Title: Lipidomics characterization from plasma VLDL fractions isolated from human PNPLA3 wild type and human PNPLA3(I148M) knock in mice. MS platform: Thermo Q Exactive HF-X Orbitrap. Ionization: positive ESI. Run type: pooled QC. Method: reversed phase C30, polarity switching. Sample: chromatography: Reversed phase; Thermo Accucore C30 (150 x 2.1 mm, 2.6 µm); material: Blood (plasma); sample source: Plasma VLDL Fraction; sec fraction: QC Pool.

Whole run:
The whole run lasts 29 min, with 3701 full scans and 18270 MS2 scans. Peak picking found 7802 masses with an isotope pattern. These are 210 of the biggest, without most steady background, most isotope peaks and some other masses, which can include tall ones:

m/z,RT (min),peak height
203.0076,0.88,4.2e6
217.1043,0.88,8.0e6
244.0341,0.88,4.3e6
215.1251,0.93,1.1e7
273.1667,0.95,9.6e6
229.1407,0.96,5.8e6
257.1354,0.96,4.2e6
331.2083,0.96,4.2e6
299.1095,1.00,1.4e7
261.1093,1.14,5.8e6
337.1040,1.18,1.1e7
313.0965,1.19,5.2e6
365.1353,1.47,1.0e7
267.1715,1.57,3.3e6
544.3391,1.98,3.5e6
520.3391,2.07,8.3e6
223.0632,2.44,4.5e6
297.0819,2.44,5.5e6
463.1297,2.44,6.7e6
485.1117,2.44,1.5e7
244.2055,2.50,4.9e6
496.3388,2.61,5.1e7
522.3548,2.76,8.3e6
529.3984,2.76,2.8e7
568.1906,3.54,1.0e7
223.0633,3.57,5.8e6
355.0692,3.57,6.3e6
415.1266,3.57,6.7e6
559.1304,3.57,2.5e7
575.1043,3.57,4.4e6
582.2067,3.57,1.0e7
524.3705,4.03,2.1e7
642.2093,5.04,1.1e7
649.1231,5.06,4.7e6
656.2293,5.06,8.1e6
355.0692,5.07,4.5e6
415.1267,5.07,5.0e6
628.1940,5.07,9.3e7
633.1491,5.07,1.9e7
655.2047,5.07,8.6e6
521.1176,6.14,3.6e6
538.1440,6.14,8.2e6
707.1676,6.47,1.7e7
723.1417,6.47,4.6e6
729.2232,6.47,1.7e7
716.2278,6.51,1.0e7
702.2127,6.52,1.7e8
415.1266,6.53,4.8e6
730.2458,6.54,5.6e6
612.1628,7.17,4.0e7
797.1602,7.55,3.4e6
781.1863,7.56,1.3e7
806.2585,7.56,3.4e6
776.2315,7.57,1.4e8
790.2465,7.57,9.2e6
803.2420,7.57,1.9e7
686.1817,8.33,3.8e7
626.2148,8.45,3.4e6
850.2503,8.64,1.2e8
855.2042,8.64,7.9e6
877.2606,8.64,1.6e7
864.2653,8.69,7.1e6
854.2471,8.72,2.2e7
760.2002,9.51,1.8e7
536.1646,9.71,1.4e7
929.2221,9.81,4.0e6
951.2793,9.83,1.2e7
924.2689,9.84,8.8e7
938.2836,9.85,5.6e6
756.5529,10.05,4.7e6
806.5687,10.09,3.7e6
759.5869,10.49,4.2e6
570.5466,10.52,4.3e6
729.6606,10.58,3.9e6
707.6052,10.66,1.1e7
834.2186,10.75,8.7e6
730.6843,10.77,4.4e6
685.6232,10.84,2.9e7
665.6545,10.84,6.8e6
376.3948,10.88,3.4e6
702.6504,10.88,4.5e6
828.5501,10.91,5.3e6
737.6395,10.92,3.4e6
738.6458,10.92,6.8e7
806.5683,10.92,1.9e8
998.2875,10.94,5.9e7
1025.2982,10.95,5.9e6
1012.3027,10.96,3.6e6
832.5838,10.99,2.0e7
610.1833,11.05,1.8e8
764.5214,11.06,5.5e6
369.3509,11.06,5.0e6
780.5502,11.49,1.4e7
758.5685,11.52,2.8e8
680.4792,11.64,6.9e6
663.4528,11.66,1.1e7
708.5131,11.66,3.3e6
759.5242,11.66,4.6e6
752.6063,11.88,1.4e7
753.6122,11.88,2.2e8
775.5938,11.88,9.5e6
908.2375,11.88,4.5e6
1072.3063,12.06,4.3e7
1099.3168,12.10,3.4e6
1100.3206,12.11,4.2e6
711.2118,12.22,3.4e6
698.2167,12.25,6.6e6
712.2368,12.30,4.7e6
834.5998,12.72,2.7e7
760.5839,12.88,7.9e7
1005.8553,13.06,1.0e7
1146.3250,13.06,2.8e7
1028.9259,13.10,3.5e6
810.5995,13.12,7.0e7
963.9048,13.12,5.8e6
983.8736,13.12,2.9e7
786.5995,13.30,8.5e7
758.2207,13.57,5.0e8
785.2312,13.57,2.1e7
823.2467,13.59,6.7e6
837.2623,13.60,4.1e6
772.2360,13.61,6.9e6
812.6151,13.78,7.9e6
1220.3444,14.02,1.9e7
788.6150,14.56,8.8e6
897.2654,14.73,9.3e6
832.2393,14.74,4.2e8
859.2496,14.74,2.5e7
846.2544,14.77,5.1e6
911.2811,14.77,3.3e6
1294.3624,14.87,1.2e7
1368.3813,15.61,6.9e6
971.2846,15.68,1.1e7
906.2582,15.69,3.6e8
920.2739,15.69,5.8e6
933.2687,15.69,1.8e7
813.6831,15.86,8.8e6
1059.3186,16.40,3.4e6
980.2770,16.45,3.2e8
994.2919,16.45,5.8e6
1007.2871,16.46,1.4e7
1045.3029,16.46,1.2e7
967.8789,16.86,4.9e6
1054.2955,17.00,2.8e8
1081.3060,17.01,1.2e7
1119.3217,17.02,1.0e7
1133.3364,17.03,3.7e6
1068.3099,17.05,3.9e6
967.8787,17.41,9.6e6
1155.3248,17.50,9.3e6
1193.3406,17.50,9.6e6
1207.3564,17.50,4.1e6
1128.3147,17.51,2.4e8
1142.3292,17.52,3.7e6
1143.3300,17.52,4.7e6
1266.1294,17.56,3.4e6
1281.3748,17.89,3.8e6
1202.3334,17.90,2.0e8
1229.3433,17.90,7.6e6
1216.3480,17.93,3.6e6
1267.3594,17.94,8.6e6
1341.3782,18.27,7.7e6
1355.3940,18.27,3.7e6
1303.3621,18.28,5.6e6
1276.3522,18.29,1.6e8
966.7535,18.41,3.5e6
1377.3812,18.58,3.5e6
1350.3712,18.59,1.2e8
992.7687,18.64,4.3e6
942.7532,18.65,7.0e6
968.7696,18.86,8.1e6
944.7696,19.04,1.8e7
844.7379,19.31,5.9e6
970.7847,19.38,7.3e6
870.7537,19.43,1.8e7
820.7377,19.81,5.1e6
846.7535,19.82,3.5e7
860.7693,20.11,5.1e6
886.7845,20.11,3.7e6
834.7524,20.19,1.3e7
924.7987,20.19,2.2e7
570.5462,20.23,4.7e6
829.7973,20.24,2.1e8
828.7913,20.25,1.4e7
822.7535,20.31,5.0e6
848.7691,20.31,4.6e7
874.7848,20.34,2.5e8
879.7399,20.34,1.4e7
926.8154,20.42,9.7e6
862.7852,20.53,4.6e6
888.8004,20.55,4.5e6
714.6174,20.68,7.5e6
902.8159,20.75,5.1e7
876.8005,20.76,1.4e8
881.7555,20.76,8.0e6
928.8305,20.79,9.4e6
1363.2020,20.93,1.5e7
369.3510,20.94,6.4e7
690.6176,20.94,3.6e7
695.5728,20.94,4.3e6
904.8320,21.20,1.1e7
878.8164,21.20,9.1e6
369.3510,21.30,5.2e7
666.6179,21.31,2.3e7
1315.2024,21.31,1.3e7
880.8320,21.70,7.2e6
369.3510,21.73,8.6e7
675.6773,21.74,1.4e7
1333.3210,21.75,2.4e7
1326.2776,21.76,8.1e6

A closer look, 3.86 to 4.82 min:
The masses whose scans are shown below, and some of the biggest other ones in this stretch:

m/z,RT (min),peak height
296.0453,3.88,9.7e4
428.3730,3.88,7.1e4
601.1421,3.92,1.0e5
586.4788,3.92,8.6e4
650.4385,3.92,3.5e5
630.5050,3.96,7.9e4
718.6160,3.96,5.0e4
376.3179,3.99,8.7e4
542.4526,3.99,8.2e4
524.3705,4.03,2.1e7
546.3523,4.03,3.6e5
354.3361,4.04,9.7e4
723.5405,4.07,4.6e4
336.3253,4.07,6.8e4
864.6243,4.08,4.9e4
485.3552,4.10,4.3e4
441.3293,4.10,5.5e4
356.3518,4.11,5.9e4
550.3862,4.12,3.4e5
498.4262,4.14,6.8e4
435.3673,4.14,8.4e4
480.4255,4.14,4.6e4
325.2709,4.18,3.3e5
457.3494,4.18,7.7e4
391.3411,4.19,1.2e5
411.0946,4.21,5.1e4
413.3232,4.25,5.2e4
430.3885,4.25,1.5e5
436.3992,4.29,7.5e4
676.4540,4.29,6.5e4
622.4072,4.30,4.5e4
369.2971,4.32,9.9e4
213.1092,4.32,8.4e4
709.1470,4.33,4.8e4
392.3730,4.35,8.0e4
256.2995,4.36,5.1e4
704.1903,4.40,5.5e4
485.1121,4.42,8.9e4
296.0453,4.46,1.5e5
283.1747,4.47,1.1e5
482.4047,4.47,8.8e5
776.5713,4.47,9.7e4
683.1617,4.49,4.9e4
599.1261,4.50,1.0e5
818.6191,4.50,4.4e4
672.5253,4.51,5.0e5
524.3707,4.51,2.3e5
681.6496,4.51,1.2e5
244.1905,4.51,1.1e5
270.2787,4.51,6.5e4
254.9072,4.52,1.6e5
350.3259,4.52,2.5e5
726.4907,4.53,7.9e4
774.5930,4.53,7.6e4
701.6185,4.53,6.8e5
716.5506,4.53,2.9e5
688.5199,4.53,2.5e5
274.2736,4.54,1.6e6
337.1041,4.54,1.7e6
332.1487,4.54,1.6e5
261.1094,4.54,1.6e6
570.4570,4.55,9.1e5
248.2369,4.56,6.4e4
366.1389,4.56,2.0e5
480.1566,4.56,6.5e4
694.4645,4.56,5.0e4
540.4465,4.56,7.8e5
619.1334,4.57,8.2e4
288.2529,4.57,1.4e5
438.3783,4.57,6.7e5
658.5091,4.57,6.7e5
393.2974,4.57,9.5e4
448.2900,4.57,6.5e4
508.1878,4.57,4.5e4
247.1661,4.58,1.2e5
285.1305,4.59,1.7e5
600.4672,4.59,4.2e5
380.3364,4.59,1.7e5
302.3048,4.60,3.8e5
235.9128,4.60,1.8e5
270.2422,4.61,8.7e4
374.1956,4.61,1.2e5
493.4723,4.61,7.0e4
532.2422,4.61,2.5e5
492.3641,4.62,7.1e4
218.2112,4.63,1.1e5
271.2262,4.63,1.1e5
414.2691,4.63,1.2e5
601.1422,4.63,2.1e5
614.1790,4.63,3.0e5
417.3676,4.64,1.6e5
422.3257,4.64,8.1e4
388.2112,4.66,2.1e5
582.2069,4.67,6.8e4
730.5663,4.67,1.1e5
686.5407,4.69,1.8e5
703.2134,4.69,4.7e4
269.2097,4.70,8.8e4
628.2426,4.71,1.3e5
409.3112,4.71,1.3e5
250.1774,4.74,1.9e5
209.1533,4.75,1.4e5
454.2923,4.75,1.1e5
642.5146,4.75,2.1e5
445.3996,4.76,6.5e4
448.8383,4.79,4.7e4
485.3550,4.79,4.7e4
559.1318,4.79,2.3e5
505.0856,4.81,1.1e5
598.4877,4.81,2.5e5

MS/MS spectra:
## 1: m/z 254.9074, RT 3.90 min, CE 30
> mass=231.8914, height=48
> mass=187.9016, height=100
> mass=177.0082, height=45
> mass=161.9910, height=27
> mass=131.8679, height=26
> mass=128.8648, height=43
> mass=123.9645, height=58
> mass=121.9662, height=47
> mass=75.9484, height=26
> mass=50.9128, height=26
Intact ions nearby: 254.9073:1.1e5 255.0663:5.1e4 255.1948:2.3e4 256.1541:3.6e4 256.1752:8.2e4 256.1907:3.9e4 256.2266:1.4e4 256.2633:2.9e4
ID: Likely inorganic or metal-containing ion. Estimated probability 0.80. The spectrum may be mixed.

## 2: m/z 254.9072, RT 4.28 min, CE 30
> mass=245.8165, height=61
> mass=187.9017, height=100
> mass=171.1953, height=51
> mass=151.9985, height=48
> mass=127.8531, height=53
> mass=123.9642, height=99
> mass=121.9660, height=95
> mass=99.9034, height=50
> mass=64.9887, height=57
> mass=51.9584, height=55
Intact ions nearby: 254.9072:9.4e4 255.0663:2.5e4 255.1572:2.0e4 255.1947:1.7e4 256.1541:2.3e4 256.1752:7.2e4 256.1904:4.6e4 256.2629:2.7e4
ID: Likely inorganic or metal-containing ion. Estimated probability 0.65.

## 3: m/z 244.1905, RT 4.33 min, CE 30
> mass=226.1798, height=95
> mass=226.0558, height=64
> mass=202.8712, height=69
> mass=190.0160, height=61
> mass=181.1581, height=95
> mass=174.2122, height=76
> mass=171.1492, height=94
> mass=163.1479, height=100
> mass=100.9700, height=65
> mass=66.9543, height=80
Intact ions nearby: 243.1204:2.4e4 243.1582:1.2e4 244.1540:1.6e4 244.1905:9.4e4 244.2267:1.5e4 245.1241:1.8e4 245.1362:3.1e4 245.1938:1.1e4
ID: Ion formula probably C13H26NO3+. Some main peaks are unassigned, so the spectrum may be mixed.

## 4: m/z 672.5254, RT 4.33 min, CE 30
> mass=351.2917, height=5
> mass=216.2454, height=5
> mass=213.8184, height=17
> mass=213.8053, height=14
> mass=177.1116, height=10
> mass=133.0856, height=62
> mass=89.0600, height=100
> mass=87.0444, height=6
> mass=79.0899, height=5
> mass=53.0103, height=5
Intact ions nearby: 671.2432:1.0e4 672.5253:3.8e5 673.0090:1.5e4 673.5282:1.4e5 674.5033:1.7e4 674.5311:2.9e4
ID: Ion C34H74NO11+, likely [M+NH4]+ of C34H70O11; structure open. Estimated probability 0.88. Class: Organooxygen compounds.
Ranked candidates for C34H70O11 [M+NH4]+: CCCCCCCCCCCCCCOCCOCCOCCOCCOCCOCCOCCOCCOCCOCCO, p=28% | CCCCCCCCCCCCC(C)OCCOCCOCCOCCOCCOCCOCCOCCOCCOCCO (in silico), p=5% | none of these, p=67%
Peak formulas, by exact mass: m/z 87.0444 C4H7O2+ | m/z 89.0600 C4H9O2+ | m/z 133.0856 C6H13O3+ | m/z 177.1116 C8H17O4+

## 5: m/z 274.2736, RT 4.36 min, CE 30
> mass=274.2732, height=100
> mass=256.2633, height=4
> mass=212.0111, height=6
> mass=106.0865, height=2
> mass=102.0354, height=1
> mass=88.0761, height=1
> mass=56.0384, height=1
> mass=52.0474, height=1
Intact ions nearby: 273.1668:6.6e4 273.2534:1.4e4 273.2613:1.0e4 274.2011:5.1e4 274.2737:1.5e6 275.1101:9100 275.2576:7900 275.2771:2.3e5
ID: The ion is C16H36NO2+.

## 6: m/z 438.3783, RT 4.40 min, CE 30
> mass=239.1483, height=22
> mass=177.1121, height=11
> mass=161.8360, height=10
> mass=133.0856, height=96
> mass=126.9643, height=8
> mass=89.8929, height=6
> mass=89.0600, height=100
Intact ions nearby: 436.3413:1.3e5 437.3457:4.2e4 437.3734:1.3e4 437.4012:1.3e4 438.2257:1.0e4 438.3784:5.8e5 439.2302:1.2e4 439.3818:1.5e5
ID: Ion C23H52NO6+, likely [M+NH4]+ of C23H48O6; structure open. Estimated probability 0.88. Class: Organooxygen compounds.
Ranked candidates for C23H48O6 [M+NH4]+: 2-[2-[2-[2-(2-tridecoxyethoxy)ethoxy]ethoxy]ethoxy]ethanol, CCCCCCCCCCCCCOCCOCCOCCOCCOCCO, p=13% | CCCCCCCCCCCC(C)OCCOCCOCCOCCOCCO (in silico), p=8% | CCCCCCCC(CCCCC)OCCOCCOCCOCCOCCO, p=3% | none of these, p=76%
Peak formulas, by exact mass: m/z 239.1483 C10H23O6+

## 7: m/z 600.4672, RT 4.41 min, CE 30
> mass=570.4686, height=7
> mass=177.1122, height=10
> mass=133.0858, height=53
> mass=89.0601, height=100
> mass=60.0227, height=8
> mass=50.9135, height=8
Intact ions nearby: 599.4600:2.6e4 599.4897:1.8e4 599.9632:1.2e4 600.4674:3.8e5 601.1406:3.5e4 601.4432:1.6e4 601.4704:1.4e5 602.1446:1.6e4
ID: Polidocanol, CCCCCCCCCCCCOCCOCCOCCOCCOCCOCCOCCOCCOCCO or a close isomer (C30H62O10, [M+NH4]+). Estimated probability 0.96. Class: Organooxygen compounds.
Ranked candidates for C30H62O10 [M+NH4]+: Polidocanol, CCCCCCCCCCCCOCCOCCOCCOCCOCCOCCOCCOCCOCCO, p=43% | none of these, p=57%
Peak formulas, by exact mass: m/z 89.0601 C4H9O2+ | m/z 133.0858 C6H13O3+ | m/z 177.1122 C8H17O4+

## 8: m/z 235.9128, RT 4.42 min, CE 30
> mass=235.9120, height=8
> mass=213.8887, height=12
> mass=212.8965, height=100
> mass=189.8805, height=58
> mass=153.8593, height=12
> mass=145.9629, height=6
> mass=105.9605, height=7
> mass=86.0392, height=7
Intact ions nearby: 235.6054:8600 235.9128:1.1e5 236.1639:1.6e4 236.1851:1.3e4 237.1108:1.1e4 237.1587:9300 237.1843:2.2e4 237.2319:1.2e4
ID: Likely inorganic or metal-containing ion. Estimated probability 0.80.

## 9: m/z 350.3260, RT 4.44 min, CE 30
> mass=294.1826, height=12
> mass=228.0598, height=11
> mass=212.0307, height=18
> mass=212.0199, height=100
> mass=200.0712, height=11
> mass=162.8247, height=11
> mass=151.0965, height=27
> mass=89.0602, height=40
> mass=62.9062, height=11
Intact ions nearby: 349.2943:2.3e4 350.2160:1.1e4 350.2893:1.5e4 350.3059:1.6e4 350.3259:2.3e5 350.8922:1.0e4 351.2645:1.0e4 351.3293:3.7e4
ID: Ion formula probably C19H44NO4+. A better scan would help confirm this. Some main peaks are unassigned, so the spectrum may be mixed.

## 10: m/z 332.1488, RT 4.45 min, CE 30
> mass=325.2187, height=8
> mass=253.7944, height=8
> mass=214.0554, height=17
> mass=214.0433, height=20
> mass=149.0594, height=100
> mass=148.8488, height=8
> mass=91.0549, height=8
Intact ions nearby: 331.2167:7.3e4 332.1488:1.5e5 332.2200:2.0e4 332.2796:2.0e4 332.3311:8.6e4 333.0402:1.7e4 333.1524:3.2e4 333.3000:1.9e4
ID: Ion formula probably C18H22NO5+. Estimated probability 0.56.
Ranked candidates for C18H18O5 [M+NH4]+: Diethylene glycol dibenzoate, O=C(OCCOCCOC(=O)c1ccccc1)c1ccccc1, p=13% | none of these, p=87%
Peak formulas, by exact mass: m/z 91.0549 C7H7+ | m/z 149.0594 C9H9O2+

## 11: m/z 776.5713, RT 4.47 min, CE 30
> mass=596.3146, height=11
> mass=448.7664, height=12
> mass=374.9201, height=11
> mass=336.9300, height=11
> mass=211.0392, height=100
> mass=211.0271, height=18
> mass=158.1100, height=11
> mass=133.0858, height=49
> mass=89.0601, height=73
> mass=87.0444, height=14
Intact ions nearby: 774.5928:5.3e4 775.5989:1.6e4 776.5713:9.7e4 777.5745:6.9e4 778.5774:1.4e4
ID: Ion formula probably C38H82NO14+. The call may need more than this one scan. Estimated probability 0.73.
Ranked candidates for C38H78O14 [M+NH4]+: CCCCCCCCCCCCOCCOCCOCCOCCOCCOCCOCCOCCOCCOCCOCCOCCOCCO, p=23% | none of these, p=77%
Peak formulas, by exact mass: m/z 87.0444 C4H7O2+ | m/z 89.0601 C4H9O2+ | m/z 133.0858 C6H13O3+ | m/z 158.1100 C12H14+• | m/z 211.0392 C13H7O3+

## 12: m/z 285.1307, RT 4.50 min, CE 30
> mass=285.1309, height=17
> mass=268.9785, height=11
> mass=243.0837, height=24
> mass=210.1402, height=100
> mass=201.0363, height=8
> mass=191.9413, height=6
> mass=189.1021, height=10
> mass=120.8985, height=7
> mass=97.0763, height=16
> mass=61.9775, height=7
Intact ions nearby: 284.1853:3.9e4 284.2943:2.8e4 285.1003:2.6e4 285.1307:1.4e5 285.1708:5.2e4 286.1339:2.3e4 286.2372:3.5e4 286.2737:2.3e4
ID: Losses from the precursor: C3H6 to 243.0837. Low-mass fragments fit 97.0763 C5H9N2+. Tentative formulas, best first: C18H21OS+ 0.27.

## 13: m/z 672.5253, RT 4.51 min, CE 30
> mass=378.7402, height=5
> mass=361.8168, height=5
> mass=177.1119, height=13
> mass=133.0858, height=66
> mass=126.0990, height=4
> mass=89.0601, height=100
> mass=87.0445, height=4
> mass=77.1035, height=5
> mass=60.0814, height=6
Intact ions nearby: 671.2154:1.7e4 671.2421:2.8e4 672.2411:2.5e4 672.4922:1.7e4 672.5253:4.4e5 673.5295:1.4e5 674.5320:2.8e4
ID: Ion C34H74NO11+, likely [M+NH4]+ of C34H70O11; structure open. Estimated probability 0.89.
Ranked candidates for C34H70O11 [M+NH4]+: CCCCCCCCCCCCCCOCCOCCOCCOCCOCCOCCOCCOCCOCCOCCO, p=28% | CCCCCCCCCCCCC(C)OCCOCCOCCOCCOCCOCCOCCOCCOCCOCCO (in silico), p=5% | none of these, p=67%
Peak formulas, by exact mass: m/z 87.0445 C4H7O2+ | m/z 89.0601 C4H9O2+ | m/z 133.0858 C6H13O3+ | m/z 177.1119 C8H17O4+

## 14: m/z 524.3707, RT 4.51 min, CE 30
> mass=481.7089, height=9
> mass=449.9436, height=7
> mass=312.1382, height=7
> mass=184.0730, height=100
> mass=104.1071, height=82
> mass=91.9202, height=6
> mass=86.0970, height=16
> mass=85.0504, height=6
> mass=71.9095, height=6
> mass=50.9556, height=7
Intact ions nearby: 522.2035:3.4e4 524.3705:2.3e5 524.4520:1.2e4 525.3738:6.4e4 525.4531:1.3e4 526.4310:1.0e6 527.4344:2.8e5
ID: [M+H]+ of LPC 18:0, C26H54NO7P (rule-based lipid annotation).
Peak formulas, by exact mass: m/z 86.0970 C5H12N+ | m/z 104.1071 C5H14NO+ | m/z 184.0730 C5H15NO4P+

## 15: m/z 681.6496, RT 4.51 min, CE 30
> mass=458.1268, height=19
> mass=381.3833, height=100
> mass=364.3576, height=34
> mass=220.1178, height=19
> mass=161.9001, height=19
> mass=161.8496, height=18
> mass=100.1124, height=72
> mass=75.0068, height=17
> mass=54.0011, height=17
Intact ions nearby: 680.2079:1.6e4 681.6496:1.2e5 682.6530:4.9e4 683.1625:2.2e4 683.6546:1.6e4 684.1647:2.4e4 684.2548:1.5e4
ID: Ion formula probably C42H85N2O4+. Estimated probability 0.89.
Ranked candidates for C42H84N2O4 [M+H]+: CCCCCCC(O)CCCCCCCCCCC(=O)NCCCCCCNC(=O)CCCCCCCCCCC(O)CCCCCC, p=43% | none of these, p=57%
Peak formulas, by exact mass: m/z 75.0068 C2H3O3+ | m/z 100.1124 C6H14N+ | m/z 364.3576 C24H46NO+ | m/z 381.3833 C24H49N2O+

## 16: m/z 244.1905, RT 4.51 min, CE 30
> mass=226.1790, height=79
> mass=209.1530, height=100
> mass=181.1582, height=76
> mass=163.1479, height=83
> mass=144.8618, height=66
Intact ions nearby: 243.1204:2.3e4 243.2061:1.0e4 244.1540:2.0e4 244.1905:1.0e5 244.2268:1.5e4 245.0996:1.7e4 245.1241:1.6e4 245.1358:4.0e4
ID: The ion is C13H26NO3+. Estimated probability 0.99.
Peak formulas, by exact mass: m/z 163.1479 C12H19+ | m/z 181.1582 C12H21O+ loss of CH5NO2 | m/z 209.1530 C13H21O2+ loss of H2O + NH3

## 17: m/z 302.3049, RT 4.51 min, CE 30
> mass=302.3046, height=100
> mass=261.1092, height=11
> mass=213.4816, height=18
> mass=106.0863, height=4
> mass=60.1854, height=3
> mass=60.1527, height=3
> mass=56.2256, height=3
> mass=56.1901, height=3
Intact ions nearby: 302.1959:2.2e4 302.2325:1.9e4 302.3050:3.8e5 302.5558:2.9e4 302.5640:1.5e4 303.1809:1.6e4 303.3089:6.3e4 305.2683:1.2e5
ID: Ion formula probably C18H40NO2+. A better scan would help confirm this.

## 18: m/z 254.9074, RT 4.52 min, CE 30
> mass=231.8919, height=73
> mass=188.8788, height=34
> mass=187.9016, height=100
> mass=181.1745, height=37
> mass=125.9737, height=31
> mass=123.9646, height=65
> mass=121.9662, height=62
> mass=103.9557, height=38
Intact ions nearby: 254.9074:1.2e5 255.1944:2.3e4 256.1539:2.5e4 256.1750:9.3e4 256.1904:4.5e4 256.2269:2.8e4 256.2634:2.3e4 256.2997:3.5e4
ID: Likely inorganic or metal-containing ion. Estimated probability 0.80.

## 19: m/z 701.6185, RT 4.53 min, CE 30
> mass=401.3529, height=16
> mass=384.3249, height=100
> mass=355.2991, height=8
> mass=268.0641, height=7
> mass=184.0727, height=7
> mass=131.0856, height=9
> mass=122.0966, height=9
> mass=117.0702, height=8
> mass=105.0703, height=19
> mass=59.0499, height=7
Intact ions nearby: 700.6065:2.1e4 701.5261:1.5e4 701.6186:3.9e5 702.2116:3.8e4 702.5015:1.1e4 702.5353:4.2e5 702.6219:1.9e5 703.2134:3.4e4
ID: Ion formula probably C44H81N2O4+. Estimated probability 0.67.
Ranked candidates for C44H80N2O4 [M+H]+: CCCCCCC(O)CCCCCCCCCCC(=O)NCc1cccc(CNC(=O)CCCCCCCCCCC(O)CCCCCC)c1, p=31% | none of these, p=69%
Peak formulas, by exact mass: m/z 59.0499 C3H7O+ | m/z 105.0703 C8H9+ | m/z 117.0702 C9H9+ | m/z 122.0966 C8H12N+ | m/z 131.0856 C10H11+ | m/z 355.2991 C25H39O+ | m/z 401.3529 C26H45N2O+

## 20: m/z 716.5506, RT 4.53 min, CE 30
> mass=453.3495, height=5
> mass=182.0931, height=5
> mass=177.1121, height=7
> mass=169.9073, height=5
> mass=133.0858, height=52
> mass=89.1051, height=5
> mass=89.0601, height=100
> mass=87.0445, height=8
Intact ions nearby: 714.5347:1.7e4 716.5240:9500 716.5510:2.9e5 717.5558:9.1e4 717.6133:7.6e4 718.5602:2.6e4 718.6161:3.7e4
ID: Ion C36H78NO12+, likely [M+NH4]+ of C36H74O12; structure open. Estimated probability 0.75. Class: Organooxygen compounds.
Ranked candidates for C36H74O12 [M+NH4]+: CCCCCCCCCCCCCCOCCOCCOCCOCCOCCOCCOCCOCCOCCOCCOCCO, p=27% | none of these, p=73%
Peak formulas, by exact mass: m/z 87.0445 C4H7O2+ | m/z 89.0601 C4H9O2+ | m/z 133.0858 C6H13O3+ | m/z 177.1121 C8H17O4+

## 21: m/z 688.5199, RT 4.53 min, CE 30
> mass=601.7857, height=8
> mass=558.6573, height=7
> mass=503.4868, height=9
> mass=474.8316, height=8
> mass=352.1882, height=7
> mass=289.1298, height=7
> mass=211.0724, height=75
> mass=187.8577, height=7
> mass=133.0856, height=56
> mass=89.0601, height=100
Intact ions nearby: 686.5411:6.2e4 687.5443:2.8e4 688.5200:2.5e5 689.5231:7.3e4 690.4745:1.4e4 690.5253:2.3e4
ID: Ion formula probably C34H74NO12+. Estimated probability 0.69.
Ranked candidates for C34H70O12 [M+NH4]+: CCCCCCCCCCCCOCCOCCOCCOCCOCCOCCOCCOCCOCCOCCOCCO, p=16% | CCCCCCCCCOCCOCCOCCOCCOCCOCCOCCOCCOCCOCCOCCOCCC, p=5% | CCCCCCCOCCOCCOCCOCCOCCOCCOCCOCCOCCOCCOCCOCCCCC, p=4% | CCCCCCCCOCCOCCOCCOCCOCCOCCOCCOCCOCCOCCOCCOCCCC, p=4% | CCCCCCOCCOCCOCCOCCOCCOCCOCCOCCOCCOCCOCCOCCCCCC, p=4% | none of these, p=67%
Peak formulas, by exact mass: m/z 89.0601 C4H9O2+ | m/z 133.0856 C6H13O3+

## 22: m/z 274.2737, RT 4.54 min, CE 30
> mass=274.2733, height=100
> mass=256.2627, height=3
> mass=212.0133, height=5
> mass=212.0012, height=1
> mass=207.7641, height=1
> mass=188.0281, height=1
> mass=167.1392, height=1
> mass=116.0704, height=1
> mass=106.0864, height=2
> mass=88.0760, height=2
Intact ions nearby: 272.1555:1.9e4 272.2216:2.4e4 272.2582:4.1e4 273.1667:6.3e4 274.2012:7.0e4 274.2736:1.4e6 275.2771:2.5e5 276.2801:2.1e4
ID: The ion is C16H36NO2+.

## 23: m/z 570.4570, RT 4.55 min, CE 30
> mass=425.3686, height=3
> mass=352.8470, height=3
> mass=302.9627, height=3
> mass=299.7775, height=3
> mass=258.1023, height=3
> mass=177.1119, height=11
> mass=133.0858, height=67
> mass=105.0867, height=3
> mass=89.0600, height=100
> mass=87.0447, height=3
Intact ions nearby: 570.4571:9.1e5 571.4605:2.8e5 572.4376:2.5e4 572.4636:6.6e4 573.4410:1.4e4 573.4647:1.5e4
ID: Ion C29H64NO9+, likely [M+NH4]+ of C29H60O9; structure open. Estimated probability 0.93.
Ranked candidates for C29H60O9 [M+NH4]+: CCCCCCCCCCCC(C)OCCOCCOCCOCCOCCOCCOCCOCCO, p=26% | CCCCCCCCCCCCCOCCOCCOCCOCCOCCOCCOCCOCCO, p=14% | CCCCCCCCCCC(CC)OCCOCCOCCOCCOCCOCCOCCOCCO (in silico), p=4% | CCCCCCC(CCCCCC)OCCOCCOCCOCCOCCOCCOCCOCCO (in silico), p=3% | none of these, p=53%
Peak formulas, by exact mass: m/z 89.0600 C4H9O2+ | m/z 133.0858 C6H13O3+ | m/z 177.1119 C8H17O4+

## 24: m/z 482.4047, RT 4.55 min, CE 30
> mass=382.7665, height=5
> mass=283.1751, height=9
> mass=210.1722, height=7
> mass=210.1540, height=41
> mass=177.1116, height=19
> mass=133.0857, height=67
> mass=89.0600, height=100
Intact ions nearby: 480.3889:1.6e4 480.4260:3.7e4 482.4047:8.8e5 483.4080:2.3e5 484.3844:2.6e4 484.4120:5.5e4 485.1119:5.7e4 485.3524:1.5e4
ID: Ion C25H56NO7+, likely [M+NH4]+ of C25H52O7; structure open. Estimated probability 0.90.
Ranked candidates for C25H52O7 [M+NH4]+: CCCCCCCCCCCCCOCCOCCOCCOCCOCCOCCO, p=28% | CCCCCCCCCCCC(C)OCCOCCOCCOCCOCCOCCO (in silico), p=6% | none of these, p=66%
Peak formulas, by exact mass: m/z 283.1751 C12H27O7+

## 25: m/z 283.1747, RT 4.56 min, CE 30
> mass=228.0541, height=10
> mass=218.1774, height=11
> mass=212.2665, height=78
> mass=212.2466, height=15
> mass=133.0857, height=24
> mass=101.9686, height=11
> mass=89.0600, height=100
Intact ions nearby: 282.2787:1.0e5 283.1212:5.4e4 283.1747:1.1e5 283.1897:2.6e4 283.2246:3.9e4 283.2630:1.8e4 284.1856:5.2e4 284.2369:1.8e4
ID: The ion is C12H27O7+. May be an in-source fragment. The spectrum may be mixed.

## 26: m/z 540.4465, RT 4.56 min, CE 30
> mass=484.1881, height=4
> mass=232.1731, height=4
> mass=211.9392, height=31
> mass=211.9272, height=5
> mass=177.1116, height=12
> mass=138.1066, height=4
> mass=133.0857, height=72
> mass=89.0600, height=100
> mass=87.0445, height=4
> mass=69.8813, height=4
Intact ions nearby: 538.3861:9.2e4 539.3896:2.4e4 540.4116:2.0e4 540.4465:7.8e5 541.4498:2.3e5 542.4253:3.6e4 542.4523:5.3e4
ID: Tentatively CCCCCCCCCCCCCCOCCOCCOCCOCCOCCOCCOCCO or a related isomer (C28H58O8, [M+NH4]+). Estimated probability 0.52. Class: Organooxygen compounds.
Ranked candidates for C28H58O8 [M+NH4]+: CCCCCCCCCCCCCCOCCOCCOCCOCCOCCOCCOCCO, p=34% | none of these, p=66%
Peak formulas, by exact mass: m/z 87.0445 C4H7O2+

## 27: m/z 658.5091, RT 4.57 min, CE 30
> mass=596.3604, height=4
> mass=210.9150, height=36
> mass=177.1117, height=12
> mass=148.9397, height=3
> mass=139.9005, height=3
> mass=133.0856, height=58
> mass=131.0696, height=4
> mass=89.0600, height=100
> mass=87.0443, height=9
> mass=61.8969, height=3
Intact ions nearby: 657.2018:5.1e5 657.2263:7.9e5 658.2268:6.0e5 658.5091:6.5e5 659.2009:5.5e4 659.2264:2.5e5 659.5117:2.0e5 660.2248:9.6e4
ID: Ion C33H72NO11+, likely [M+NH4]+ of C33H68O11; structure open. Estimated probability 0.76. Class: Organooxygen compounds.
Ranked candidates for C33H68O11 [M+NH4]+: C13-Alcohol-10-ethoxylate, CCCCCCCCCCCCCOCCOCCOCCOCCOCCOCCOCCOCCOCCOCCO, p=15% | CCCCCCCCCCCC(C)OCCOCCOCCOCCOCCOCCOCCOCCOCCOCCO, p=15% | CC(C)CCCCCCCCCCOCCOCCOCCOCCOCCOCCOCCOCCOCCOCCO, p=5% | none of these, p=65%
Peak formulas, by exact mass: m/z 87.0443 C4H7O2+ | m/z 89.0600 C4H9O2+ | m/z 133.0856 C6H13O3+ | m/z 177.1117 C8H17O4+

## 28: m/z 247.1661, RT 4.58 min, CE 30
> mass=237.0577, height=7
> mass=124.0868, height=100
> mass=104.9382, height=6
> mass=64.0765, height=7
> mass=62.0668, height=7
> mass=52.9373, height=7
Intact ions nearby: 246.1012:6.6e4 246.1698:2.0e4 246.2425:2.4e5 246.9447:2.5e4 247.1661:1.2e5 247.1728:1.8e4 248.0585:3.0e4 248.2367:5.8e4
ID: Possibly a dimer of the ion at 124.0868. Low-mass fragments fit 124.0868 C6H10N3+. Tentative formulas, best first: C12H19N6+ 0.13.

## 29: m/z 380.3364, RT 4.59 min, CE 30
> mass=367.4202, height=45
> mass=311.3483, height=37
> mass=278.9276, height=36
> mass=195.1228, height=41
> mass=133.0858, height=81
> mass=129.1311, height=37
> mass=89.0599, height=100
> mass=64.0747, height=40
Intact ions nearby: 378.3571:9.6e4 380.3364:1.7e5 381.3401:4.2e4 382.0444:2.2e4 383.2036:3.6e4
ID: Likely 3,6,9,12-Tetraoxatetracosan-1-ol, CCCCCCCCCCCCOCCOCCOCCOCCO or a close isomer (C20H42O5, [M+NH4]+). Estimated probability 0.71.
Peak formulas, by exact mass: m/z 195.1228 C8H19O5+

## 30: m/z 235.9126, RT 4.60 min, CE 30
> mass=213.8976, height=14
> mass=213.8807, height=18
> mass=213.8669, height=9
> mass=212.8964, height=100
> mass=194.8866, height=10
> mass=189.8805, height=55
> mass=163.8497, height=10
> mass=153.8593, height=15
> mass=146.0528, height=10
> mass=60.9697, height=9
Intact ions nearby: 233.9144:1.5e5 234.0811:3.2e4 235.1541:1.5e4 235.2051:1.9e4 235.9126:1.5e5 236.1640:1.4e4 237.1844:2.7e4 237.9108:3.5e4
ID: Likely inorganic or metal-containing ion. Estimated probability 0.80.

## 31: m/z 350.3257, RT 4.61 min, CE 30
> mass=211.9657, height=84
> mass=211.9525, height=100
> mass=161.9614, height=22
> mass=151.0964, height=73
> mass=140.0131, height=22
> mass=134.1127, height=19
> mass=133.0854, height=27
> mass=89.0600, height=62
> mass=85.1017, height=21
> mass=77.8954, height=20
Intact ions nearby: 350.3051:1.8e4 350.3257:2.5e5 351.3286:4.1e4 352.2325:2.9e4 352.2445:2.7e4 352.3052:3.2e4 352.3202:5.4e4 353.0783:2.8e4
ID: Ion formula probably C19H44NO4+. Some main peaks are unassigned, so the spectrum may be mixed.

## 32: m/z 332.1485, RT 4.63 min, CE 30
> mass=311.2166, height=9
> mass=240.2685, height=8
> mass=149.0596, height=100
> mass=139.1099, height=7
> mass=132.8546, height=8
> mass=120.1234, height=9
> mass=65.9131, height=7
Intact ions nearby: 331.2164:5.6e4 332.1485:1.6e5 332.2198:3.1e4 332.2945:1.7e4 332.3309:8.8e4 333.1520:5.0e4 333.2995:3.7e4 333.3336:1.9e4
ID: Ion formula probably C18H22NO5+. Estimated probability 0.65.
Peak formulas, by exact mass: m/z 149.0596 C9H9O2+

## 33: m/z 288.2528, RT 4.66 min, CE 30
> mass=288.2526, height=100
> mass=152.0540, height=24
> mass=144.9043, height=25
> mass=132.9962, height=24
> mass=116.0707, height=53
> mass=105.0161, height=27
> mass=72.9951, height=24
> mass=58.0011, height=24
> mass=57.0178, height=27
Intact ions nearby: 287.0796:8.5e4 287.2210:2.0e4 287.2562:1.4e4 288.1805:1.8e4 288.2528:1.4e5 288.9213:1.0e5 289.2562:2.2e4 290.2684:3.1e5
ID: The ion is C16H34NO3+.

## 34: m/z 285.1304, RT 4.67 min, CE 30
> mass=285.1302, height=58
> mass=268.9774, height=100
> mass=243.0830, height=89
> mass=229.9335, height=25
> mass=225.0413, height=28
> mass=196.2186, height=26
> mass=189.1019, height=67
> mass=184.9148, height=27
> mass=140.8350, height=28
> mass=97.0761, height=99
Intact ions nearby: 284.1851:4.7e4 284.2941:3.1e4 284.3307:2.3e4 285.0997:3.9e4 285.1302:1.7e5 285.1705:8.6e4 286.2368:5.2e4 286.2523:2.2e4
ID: Losses from the precursor: C3H6 to 243.0830. Low-mass fragments fit 97.0761 C5H9N2+.

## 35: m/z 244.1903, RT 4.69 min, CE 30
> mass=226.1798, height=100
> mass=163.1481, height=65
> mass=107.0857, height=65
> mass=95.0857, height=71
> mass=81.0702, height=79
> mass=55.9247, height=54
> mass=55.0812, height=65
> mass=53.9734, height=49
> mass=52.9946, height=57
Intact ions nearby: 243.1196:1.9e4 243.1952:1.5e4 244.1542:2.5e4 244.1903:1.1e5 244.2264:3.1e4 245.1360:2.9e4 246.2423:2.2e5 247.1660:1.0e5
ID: Tentatively N-Undecanoylglycine, CCCCCCCCCCC(=O)NCC(=O)O or a related isomer (C13H25NO3, [M+H]+). Estimated probability 0.51.
Peak formulas, by exact mass: m/z 81.0702 C6H9+ | m/z 95.0857 C7H11+ | m/z 107.0857 C8H11+ | m/z 163.1481 C12H19+ | m/z 226.1798 C13H24NO2+ loss of H2O

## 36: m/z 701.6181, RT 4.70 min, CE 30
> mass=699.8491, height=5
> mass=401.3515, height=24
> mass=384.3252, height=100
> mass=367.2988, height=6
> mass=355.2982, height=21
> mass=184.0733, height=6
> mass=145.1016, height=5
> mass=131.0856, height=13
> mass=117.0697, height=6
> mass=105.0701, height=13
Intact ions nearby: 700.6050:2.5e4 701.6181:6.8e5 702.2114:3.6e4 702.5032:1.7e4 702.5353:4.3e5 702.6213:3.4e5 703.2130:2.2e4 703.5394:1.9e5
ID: Ion formula probably C44H81N2O4+.

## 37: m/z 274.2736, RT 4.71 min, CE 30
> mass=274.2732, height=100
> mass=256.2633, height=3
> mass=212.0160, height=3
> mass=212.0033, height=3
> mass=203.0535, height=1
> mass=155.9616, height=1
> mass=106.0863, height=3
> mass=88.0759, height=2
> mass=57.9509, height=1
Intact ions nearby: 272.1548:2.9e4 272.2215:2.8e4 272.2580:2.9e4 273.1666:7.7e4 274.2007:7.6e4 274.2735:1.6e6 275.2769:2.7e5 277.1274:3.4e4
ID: The ion is C16H36NO2+. Estimated probability 1.00.
Peak formulas, by exact mass: m/z 256.2633 C16H34NO+ loss of H2O | m/z 274.2732 C16H36NO2+ precursor

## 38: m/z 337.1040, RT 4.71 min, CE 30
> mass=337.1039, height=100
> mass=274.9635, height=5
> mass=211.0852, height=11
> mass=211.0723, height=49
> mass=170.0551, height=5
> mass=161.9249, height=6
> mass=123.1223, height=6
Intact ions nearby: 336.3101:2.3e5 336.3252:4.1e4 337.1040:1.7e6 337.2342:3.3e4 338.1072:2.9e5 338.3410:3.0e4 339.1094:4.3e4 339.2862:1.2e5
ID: Unassigned.

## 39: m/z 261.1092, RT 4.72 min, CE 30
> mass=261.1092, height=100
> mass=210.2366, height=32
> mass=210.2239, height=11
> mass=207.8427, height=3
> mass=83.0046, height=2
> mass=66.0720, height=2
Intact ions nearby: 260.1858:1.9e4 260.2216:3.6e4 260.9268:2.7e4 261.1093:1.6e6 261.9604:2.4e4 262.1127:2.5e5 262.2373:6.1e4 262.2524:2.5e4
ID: The ion is C13H18NaO4+. Another ion of the same compound would help confirm this.

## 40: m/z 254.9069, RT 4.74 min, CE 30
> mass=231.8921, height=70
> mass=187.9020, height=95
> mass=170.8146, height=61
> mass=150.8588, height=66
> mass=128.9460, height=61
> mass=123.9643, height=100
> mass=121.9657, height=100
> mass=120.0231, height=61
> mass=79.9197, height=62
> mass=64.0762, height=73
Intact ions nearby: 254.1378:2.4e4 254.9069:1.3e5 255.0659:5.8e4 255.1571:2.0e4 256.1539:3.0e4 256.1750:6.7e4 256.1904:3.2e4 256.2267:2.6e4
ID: Likely inorganic or metal-containing ion. Estimated probability 0.65.

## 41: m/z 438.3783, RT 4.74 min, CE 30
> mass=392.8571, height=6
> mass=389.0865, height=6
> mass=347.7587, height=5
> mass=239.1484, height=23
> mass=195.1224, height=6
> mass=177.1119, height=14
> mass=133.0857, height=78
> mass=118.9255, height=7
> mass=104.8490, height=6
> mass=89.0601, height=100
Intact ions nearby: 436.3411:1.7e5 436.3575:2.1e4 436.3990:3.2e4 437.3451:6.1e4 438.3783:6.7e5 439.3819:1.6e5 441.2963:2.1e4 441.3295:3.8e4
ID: Ion C23H52NO6+, likely [M+NH4]+ of C23H48O6; structure open. Estimated probability 0.88. Class: Organooxygen compounds.
Ranked candidates for C23H48O6 [M+NH4]+: 2-[2-[2-[2-(2-tridecoxyethoxy)ethoxy]ethoxy]ethoxy]ethanol, CCCCCCCCCCCCCOCCOCCOCCOCCOCCO, p=13% | CCCCCCCCCCCC(C)OCCOCCOCCOCCOCCO (in silico), p=8% | CCCCCCCC(CCCCC)OCCOCCOCCOCCOCCO, p=3% | none of these, p=76%
Peak formulas, by exact mass: m/z 195.1224 C8H19O5+ | m/z 239.1484 C10H23O6+

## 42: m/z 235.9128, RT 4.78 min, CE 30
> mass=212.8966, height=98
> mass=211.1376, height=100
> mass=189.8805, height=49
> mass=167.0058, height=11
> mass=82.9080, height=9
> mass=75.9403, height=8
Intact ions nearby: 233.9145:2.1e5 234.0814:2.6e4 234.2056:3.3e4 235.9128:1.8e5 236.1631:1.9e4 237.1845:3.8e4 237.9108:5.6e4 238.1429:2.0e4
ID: Likely inorganic or metal-containing ion. Estimated probability 0.65.

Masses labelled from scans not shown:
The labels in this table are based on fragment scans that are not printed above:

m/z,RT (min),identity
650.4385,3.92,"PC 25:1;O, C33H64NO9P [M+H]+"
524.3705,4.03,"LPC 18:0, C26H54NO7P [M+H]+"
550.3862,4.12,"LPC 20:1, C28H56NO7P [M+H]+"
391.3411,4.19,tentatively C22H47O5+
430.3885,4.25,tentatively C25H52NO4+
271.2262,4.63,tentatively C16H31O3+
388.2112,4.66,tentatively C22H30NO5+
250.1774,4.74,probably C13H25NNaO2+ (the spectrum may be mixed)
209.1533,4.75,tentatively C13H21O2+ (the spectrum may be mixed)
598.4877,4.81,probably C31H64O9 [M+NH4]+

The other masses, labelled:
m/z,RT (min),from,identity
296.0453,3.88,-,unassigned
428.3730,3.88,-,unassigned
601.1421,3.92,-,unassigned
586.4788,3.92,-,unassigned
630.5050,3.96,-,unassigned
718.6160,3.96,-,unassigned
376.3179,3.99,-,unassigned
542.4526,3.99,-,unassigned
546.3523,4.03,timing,probably [M+Na]+ of the molecule that gives 524.3705 (LPC 18:0)
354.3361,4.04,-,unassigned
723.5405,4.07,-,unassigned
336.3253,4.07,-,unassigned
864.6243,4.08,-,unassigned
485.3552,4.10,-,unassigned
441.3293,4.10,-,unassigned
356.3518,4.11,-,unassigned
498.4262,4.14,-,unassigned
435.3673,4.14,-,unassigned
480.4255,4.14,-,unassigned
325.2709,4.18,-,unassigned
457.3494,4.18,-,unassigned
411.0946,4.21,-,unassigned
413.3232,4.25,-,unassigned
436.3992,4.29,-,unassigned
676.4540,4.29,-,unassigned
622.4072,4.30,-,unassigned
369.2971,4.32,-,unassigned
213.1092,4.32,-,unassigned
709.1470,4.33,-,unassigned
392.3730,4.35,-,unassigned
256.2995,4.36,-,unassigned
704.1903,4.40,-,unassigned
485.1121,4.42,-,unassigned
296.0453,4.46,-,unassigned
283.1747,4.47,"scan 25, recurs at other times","probably C12H27O7+ (the spectrum may be mixed) (perhaps background, or a peak's tail)"
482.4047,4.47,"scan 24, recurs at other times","probably C25H52O7 [M+NH4]+ (perhaps background, or a peak's tail)"
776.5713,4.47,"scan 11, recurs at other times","tentatively C38H82NO14+ (perhaps background, or a peak's tail)"
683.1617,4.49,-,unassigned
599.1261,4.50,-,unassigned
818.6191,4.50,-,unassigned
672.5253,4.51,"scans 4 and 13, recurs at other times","probably C34H70O11 [M+NH4]+ (perhaps background, or a peak's tail)"
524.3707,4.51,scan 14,"LPC 18:0, C26H54NO7P [M+H]+"
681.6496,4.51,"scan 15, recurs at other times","tentatively C42H85N2O4+ (perhaps background, or a peak's tail)"
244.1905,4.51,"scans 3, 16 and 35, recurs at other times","tentatively N-Undecanoylglycine or an isomer, C13H25NO3 [M+H]+ (perhaps background, or a peak's tail)"
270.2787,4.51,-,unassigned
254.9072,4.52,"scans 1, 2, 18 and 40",probably an inorganic or metal-containing ion
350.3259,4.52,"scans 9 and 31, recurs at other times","tentatively C19H44NO4+ (the spectrum may be mixed) (perhaps background, or a peak's tail)"
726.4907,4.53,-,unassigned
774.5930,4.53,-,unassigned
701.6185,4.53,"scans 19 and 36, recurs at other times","tentatively C44H81N2O4+ (perhaps background, or a peak's tail)"
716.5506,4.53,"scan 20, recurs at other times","probably C36H74O12 [M+NH4]+ (perhaps background, or a peak's tail)"
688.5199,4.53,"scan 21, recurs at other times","tentatively C34H74NO12+ (perhaps background, or a peak's tail)"
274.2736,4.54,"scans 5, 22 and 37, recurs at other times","probably C16H36NO2+ (perhaps background, or a peak's tail)"
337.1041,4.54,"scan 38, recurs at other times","unassigned (perhaps background, or a peak's tail)"
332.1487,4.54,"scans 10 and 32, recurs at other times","tentatively C18H22NO5+ (perhaps background, or a peak's tail)"
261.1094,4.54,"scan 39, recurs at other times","probably C13H18NaO4+ (perhaps background, or a peak's tail)"
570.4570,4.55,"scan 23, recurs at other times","probably C29H60O9 [M+NH4]+ (perhaps background, or a peak's tail)"
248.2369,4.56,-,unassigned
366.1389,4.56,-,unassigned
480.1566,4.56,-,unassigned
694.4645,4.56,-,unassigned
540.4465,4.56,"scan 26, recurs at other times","tentatively CCCCCCCCCCCCCCOCCOCCOCCOCCOCCOCCOCCO or an isomer, C28H58O8 [M+NH4]+, usually a lab contaminant (perhaps background, or a peak's tail)"
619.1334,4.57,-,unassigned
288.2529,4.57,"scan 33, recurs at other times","probably C16H34NO3+ (perhaps background, or a peak's tail)"
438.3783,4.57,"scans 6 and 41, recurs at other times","probably C23H48O6 [M+NH4]+ (perhaps background, or a peak's tail)"
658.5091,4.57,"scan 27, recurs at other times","probably C33H68O11 [M+NH4]+ (perhaps background, or a peak's tail)"
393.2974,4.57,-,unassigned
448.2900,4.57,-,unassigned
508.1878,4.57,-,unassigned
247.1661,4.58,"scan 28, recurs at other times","unassigned (perhaps background, or a peak's tail)"
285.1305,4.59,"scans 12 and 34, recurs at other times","unassigned (perhaps background, or a peak's tail)"
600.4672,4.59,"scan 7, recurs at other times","Polidocanol or an isomer, C30H62O10 [M+NH4]+, usually a lab contaminant (perhaps background, or a peak's tail)"
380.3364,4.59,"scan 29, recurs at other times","likely 3,6,9,12-Tetraoxatetracosan-1-ol or an isomer, C20H42O5 [M+NH4]+, usually a lab contaminant (perhaps background, or a peak's tail)"
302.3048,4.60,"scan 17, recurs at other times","tentatively C18H40NO2+ (perhaps background, or a peak's tail)"
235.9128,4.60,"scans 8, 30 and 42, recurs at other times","probably an inorganic or metal-containing ion (perhaps background, or a peak's tail)"
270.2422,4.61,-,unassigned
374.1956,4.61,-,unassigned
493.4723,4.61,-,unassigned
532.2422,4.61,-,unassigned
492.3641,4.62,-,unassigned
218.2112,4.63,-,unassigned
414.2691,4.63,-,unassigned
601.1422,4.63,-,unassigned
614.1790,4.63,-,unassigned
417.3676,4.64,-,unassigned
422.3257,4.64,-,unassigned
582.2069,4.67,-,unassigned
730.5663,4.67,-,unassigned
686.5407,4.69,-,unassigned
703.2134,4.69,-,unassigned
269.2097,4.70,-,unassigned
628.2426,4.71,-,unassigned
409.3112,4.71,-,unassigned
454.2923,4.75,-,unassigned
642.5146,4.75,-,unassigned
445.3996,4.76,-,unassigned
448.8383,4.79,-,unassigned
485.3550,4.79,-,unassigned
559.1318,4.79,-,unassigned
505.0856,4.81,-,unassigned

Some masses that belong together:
- At 4.03 min, 2 masses probably come from one molecule, LPC 18:0 (C26H54NO7P): 524.3705 [M+H]+ and 546.3523 [M+Na]+.